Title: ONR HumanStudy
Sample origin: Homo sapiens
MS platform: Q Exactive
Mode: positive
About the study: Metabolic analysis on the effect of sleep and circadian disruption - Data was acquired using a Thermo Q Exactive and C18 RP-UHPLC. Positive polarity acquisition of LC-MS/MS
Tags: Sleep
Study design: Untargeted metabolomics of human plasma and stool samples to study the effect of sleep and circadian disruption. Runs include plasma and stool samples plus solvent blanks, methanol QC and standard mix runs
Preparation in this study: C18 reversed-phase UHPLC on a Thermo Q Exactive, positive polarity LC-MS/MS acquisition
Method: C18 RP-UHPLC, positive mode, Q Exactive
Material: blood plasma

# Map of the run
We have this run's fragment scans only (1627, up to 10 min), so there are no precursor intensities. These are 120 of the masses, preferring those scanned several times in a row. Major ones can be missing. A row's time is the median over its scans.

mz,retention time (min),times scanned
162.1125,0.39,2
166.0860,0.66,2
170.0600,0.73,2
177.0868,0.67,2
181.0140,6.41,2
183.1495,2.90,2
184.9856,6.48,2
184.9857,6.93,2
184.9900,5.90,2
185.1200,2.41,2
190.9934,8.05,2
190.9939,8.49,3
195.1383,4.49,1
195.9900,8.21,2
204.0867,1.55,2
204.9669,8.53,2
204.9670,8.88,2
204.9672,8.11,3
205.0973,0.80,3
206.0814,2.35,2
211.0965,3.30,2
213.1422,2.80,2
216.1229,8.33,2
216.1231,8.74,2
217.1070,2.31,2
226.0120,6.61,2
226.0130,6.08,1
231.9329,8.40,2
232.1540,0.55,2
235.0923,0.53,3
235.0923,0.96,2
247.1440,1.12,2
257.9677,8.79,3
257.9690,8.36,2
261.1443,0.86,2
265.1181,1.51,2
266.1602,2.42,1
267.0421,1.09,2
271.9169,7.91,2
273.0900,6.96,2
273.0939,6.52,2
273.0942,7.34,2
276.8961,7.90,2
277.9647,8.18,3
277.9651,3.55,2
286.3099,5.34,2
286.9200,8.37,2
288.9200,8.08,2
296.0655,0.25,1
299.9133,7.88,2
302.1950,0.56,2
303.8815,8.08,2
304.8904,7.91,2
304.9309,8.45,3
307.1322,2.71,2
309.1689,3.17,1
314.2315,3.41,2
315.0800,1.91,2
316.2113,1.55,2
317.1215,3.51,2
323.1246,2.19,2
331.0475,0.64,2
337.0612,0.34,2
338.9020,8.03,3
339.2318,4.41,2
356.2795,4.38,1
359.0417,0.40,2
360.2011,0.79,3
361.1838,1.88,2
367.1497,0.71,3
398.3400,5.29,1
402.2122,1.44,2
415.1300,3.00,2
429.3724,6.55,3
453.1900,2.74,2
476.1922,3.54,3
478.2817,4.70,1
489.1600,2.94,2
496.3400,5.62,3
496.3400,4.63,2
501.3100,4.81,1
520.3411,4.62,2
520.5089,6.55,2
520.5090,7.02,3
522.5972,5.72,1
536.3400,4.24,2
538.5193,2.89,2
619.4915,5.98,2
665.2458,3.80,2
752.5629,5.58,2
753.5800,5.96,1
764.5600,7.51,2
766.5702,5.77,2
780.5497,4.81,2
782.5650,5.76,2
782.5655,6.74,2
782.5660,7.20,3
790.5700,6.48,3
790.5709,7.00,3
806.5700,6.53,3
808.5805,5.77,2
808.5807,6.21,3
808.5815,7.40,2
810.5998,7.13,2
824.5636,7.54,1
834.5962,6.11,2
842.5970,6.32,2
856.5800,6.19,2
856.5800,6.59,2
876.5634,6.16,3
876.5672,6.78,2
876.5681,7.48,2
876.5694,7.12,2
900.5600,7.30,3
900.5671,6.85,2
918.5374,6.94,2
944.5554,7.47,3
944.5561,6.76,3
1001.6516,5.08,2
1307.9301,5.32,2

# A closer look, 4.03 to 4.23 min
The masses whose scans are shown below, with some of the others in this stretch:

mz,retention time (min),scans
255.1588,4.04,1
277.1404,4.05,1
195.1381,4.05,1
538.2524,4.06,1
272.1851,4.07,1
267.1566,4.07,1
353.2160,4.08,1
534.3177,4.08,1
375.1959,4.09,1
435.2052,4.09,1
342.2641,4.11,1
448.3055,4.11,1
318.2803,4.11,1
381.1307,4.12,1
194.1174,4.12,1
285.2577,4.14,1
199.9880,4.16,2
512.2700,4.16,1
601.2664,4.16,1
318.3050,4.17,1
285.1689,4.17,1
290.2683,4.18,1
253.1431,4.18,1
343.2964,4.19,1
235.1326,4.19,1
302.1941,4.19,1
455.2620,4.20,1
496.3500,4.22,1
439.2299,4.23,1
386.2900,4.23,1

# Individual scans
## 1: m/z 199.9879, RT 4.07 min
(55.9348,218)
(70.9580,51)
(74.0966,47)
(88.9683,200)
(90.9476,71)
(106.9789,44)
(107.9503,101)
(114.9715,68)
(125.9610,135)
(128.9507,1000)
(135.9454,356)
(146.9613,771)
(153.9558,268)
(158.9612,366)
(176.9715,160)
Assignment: Reads as inorganic or metal-containing ion.

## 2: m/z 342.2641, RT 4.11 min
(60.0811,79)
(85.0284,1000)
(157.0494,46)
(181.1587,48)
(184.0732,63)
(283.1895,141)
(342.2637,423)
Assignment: CAR 12:1, C19H35NO4, [M+H]+; acylcarnitine by its class-specific fragments.
Peak assignments: 342.2637: C19H36NO4+ (precursor) | 283.1895: C16H27O4+ (loss of C3H9N) | 181.1587: C12H21O+ | 157.0494: C7H9O4+ | 85.0284: C4H5O2+ | 60.0811: C3H10N+

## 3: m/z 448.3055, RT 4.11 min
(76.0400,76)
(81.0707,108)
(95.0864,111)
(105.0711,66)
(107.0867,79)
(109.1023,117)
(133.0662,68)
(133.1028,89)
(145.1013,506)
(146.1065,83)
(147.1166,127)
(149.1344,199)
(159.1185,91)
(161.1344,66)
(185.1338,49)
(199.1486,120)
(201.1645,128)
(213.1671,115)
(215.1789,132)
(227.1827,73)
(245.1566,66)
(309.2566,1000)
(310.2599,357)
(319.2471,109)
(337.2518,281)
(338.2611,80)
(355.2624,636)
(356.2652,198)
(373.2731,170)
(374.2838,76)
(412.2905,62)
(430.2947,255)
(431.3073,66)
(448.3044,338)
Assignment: Likely formula C26H41NO5 ([M+H]+, ion C26H42NO5+). Likely class: Steroids and steroid derivatives.
Ranked candidates for C26H41NO5 [M+H]+: 0.12 CC(CCC(=O)NCC(=O)O)C1CCC2C3CCC4CC(O)CCC4(C)C3CC(=O)C12C (in silico) | 0.88 other
Peak assignments: 448.3044: C26H42NO5+ (precursor) | 430.2947: C26H40NO4+ (loss of H2O) | 373.2731: C24H37O3+ (loss of C2H5NO2) | 355.2624: C24H35O2+ (loss of C2H7NO3) | 337.2518: C24H33O+ | 319.2471: C17H35O5+ | 309.2566: C23H33+ | 215.1789: C16H23+ | 201.1645: C15H21+ | 199.1486: C15H19+ | 147.1166: C11H15+ | 145.1013: C11H13+ | 95.0864: C7H11+ | 81.0707: C6H9+ | 76.0400: C2H6NO2+

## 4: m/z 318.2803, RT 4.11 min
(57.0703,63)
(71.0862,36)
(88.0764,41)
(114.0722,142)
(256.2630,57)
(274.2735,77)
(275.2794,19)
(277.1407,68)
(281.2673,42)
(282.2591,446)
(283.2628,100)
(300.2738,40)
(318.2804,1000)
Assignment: Neutral losses: 2 H2O to 282.2591. Fragments with one fitting formula: 88.0764 C4H10NO+, 71.0862 C5H11+, 57.0703 C4H9+.

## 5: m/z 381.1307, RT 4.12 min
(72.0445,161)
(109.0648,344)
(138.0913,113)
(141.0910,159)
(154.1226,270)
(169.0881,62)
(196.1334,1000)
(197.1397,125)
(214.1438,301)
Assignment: Tentative composition C18H25N2O3S2+.
Peak assignments: 214.1438: C11H20NO3+ | 196.1334: C11H18NO2+ | 154.1226: C9H16NO+ | 141.0910: C8H13O2+ | 138.0913: C8H12NO+ | 109.0648: C7H9O+ | 72.0445: C3H6NO+

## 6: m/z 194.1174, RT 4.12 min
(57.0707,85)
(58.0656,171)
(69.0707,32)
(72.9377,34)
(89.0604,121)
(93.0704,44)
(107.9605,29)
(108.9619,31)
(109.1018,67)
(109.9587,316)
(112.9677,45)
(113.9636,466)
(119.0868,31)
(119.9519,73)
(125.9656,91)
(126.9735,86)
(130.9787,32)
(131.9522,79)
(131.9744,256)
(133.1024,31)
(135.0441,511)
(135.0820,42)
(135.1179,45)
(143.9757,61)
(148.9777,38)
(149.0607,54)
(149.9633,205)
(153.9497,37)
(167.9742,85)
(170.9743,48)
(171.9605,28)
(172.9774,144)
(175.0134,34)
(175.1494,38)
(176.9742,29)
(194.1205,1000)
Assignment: Neutral losses: C2H7N to 149.0607, C3H9N to 135.0441. Fragments with one fitting formula: 109.1018 C8H13+, 93.0704 C7H9+, 89.0604 C4H9O2+, 69.0707 C5H9+, 58.0656 C3H8N+, 57.0707 C4H9+. Possible markers: 89.0604 (polyethylene glycol unit).

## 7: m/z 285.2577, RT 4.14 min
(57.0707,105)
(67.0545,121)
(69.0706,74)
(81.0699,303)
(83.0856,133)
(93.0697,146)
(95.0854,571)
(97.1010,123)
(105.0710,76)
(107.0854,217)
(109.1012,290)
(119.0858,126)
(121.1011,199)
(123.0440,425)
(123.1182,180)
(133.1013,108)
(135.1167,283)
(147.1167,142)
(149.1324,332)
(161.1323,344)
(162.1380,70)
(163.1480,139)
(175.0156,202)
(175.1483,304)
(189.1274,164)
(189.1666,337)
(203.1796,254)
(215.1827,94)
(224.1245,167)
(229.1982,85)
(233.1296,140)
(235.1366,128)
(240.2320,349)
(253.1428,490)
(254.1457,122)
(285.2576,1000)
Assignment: The ion is C21H33+.
Peak assignments: 285.2576: C21H33+ (precursor) | 203.1796: C15H23+ (loss of C6H10) | 175.1483: C13H19+ | 163.1480: C12H19+ | 161.1323: C12H17+ | 149.1324: C11H17+ | 147.1167: C11H15+ | 135.1167: C10H15+ | 133.1013: C10H13+ | 121.1011: C9H13+ | 119.0858: C9H11+ | 109.1012: C8H13+ | 107.0854: C8H11+ | 97.1010: C7H13+ | 95.0854: C7H11+ | 93.0697: C7H9+ | 83.0856: C6H11+ | 81.0699: C6H9+ | 69.0706: C5H9+ | 67.0545: C5H7+ | 57.0707: C4H9+

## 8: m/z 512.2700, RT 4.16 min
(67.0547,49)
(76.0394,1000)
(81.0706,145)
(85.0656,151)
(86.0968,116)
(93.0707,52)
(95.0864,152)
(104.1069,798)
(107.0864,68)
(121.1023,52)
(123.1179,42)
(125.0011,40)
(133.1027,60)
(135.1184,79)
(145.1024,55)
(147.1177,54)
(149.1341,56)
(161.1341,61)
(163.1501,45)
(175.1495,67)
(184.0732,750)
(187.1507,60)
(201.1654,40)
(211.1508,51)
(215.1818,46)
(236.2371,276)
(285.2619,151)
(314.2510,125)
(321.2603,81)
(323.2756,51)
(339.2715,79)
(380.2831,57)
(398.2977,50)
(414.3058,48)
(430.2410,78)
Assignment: Fragments with one fitting formula: 147.1177 C11H15+, 107.0864 C8H11+, 104.1069 C5H14NO+, 95.0864 C7H11+, 93.0707 C7H9+, 86.0968 C5H12N+, 85.0656 C5H9O+, 81.0706 C6H9+, 76.0394 C2H6NO2+. Possible markers: 104.1069 (choline).

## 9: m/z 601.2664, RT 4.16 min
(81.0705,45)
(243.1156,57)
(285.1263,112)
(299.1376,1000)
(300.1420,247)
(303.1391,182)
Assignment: The ion is C33H37N4O7+. Likely class: Tetrapyrroles and derivatives.
Peak assignments: 303.1391: C21H19O2+ | 299.1376: C17H19N2O3+ | 285.1263: C21H17O+ | 243.1156: C19H15+ | 81.0705: C6H9+

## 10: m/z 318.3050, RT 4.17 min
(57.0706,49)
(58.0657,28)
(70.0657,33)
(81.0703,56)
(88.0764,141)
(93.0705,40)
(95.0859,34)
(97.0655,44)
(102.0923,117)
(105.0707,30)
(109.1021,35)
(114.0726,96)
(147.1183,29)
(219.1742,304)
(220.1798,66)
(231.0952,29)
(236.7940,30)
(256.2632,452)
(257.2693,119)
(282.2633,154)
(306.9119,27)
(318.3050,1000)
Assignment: Fragments with one fitting formula: 109.1021 C8H13+, 105.0707 C8H9+, 97.0655 C6H9O+, 95.0859 C7H11+, 93.0705 C7H9+, 88.0764 C4H10NO+, 81.0703 C6H9+, 70.0657 C4H8N+, 58.0657 C3H8N+, 57.0706 C4H9+.

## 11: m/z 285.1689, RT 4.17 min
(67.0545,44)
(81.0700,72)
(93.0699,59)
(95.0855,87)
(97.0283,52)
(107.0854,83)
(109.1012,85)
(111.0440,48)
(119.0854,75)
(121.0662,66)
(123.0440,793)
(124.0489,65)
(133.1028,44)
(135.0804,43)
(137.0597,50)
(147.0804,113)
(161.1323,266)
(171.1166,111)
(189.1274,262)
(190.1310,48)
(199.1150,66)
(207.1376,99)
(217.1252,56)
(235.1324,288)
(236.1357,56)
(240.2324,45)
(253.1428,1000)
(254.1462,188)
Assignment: Likely formula C15H24O5 ([M+H]+, ion C15H25O5+).
Peak assignments: 253.1428: C14H21O4+ (loss of CH4O) | 235.1324: C14H19O3+ | 207.1376: C13H19O2+ (loss of C2H6O3) | 189.1274: C13H17O+ | 171.1166: C13H15+ | 161.1323: C12H17+ | 147.0804: C10H11O+ | 137.0597: C8H9O2+ | 135.0804: C9H11O+ | 123.0440: C7H7O2+ | 119.0854: C9H11+ | 111.0440: C6H7O2+ | 109.1012: C8H13+ | 107.0854: C8H11+ | 97.0283: C5H5O2+ | 95.0855: C7H11+ | 93.0699: C7H9+ | 81.0700: C6H9+ | 67.0545: C5H7+

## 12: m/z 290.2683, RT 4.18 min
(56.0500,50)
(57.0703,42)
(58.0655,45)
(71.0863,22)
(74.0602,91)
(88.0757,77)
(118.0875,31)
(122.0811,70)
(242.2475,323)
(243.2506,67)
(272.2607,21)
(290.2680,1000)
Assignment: Likely formula C16H35NO3 ([M+H]+, ion C16H36NO3+). Likely class: Organonitrogen compounds.
Ranked candidates for C16H35NO3 [M+H]+: 0.49 N,N-bis(2-hydroxyethyl)dodecan-1-amine oxide, CCCCCCCCCCCC[N+]([O-])(CCO)CCO | 0.51 other
Peak assignments: 290.2680: C16H36NO3+ (precursor) | 242.2475: C15H32NO+ (loss of CH4O2) | 122.0811: C4H12NO3+ | 88.0757: C4H10NO+ | 74.0602: C3H8NO+ | 71.0863: C5H11+ | 58.0655: C3H8N+ | 57.0703: C4H9+ | 56.0500: C3H6N+

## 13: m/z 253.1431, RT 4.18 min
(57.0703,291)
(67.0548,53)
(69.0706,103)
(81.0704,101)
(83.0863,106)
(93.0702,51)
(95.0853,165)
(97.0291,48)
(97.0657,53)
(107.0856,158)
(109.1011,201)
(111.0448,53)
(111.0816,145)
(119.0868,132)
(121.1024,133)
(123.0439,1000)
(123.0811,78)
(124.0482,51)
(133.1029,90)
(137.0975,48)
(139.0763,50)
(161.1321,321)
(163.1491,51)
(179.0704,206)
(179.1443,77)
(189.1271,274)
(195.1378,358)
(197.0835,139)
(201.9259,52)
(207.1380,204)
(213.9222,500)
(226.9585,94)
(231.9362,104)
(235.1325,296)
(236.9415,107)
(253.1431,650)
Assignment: Tentative composition C14H21O4+. The call may need more than this one scan.
Peak assignments: 253.1431: C14H21O4+ (precursor) | 235.1325: C14H19O3+ (loss of H2O) | 207.1380: C13H19O2+ (loss of CH2O2) | 195.1378: C12H19O2+ (loss of C2H2O2) | 189.1271: C13H17O+ (loss of CH2O2 + H2O) | 179.0704: C10H11O3+ (loss of C4H10O) | 161.1321: C12H17+ (loss of C2H4O4) | 123.0811: C8H11O+ | 123.0439: C7H7O2+ | 111.0448: C6H7O2+ | 109.1011: C8H13+ | 107.0856: C8H11+ | 97.0657: C6H9O+ | 97.0291: C5H5O2+ | 95.0853: C7H11+ | 93.0702: C7H9+ | 83.0863: C6H11+ | 81.0704: C6H9+ | 69.0706: C5H9+ | 67.0548: C5H7+ | 57.0703: C4H9+

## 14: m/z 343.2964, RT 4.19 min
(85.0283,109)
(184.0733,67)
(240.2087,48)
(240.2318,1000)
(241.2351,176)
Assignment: Lauramidopropyl betaine, CCCCCCCCCCCC(=O)NCCC[N+](C)(C)CC(=O)[O-] or a close isomer (C19H39N2O3, [M]+). Likely class: Carboxylic acids and derivatives.
Peak assignments: 240.2318: C15H30NO+ | 85.0283: C4H5O2+

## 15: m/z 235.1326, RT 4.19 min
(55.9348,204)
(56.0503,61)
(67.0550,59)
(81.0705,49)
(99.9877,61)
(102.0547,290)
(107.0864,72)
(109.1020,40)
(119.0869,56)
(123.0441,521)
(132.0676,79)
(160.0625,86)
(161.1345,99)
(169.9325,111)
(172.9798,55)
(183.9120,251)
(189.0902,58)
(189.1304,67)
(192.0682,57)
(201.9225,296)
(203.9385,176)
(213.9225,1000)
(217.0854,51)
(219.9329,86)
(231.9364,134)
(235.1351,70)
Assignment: Tentative composition C14H19O3+. This ion alone may not settle the call. Some main peaks are unassigned, so the spectrum may be mixed.

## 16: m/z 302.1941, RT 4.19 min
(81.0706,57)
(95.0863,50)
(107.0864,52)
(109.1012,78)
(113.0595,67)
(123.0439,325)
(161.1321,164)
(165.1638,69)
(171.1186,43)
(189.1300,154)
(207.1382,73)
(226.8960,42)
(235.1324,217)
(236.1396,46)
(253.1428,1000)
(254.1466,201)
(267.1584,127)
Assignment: Likely formula C15H24O5 ([M+NH4]+, ion C15H28NO5+).
Peak assignments: 267.1584: C15H23O4+ (loss of H2O + NH3) | 253.1428: C14H21O4+ | 235.1324: C14H19O3+ | 207.1382: C13H19O2+ | 165.1638: C12H21+ | 161.1321: C12H17+ | 123.0439: C7H7O2+ | 113.0595: C6H9O2+ | 109.1012: C8H13+ | 107.0864: C8H11+ | 95.0863: C7H11+ | 81.0706: C6H9+

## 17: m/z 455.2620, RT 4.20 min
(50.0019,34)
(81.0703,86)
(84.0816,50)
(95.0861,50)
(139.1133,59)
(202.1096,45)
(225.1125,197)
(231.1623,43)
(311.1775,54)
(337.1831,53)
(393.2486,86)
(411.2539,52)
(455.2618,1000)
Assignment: Fragments with one fitting formula: 95.0861 C7H11+, 84.0816 C5H10N+, 81.0703 C6H9+. Possible markers: 84.0816 (lysine or pipecolate immonium).

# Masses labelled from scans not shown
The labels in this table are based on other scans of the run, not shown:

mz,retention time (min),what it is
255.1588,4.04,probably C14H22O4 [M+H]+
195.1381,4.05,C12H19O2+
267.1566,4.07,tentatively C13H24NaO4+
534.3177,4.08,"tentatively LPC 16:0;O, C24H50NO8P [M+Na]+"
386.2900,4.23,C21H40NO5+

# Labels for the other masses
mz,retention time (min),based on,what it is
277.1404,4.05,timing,probably [M+Na]+ of the molecule that gives 255.1588 (C14H22O4)
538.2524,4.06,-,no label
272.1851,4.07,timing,probably [M+NH4]+ of the molecule that gives 255.1588 (C14H22O4)
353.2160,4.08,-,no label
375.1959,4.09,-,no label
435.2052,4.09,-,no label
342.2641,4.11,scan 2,"CAR 12:1, C19H35NO4 [M+H]+"
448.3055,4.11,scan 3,probably C26H41NO5 [M+H]+
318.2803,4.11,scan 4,no label
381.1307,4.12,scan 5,tentatively C18H25N2O3S2+
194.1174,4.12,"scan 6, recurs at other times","no label (perhaps background, or a peak's tail)"
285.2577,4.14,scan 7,C21H33+
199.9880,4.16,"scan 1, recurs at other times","probably an inorganic or metal-containing ion (perhaps background, or a peak's tail)"
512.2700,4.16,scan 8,no label
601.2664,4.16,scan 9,C33H37N4O7+
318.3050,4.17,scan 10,no label
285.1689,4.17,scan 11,probably C15H24O5 [M+H]+
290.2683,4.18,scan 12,probably C16H35NO3 [M+H]+
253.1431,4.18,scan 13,tentatively C14H21O4+
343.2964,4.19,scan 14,"Lauramidopropyl betaine or an isomer, C19H39N2O3 [M]+, usually a lab contaminant"
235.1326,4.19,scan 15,tentatively C14H19O3+ (the spectrum may be mixed)
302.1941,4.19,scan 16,probably C15H24O5 [M+NH4]+
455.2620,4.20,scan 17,no label
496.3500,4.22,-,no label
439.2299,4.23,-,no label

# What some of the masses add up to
- At 4.04 min, 3 masses probably come from one molecule, C14H22O4: 255.1588 [M+H]+, 277.1404 [M+Na]+ and 272.1851 [M+NH4]+.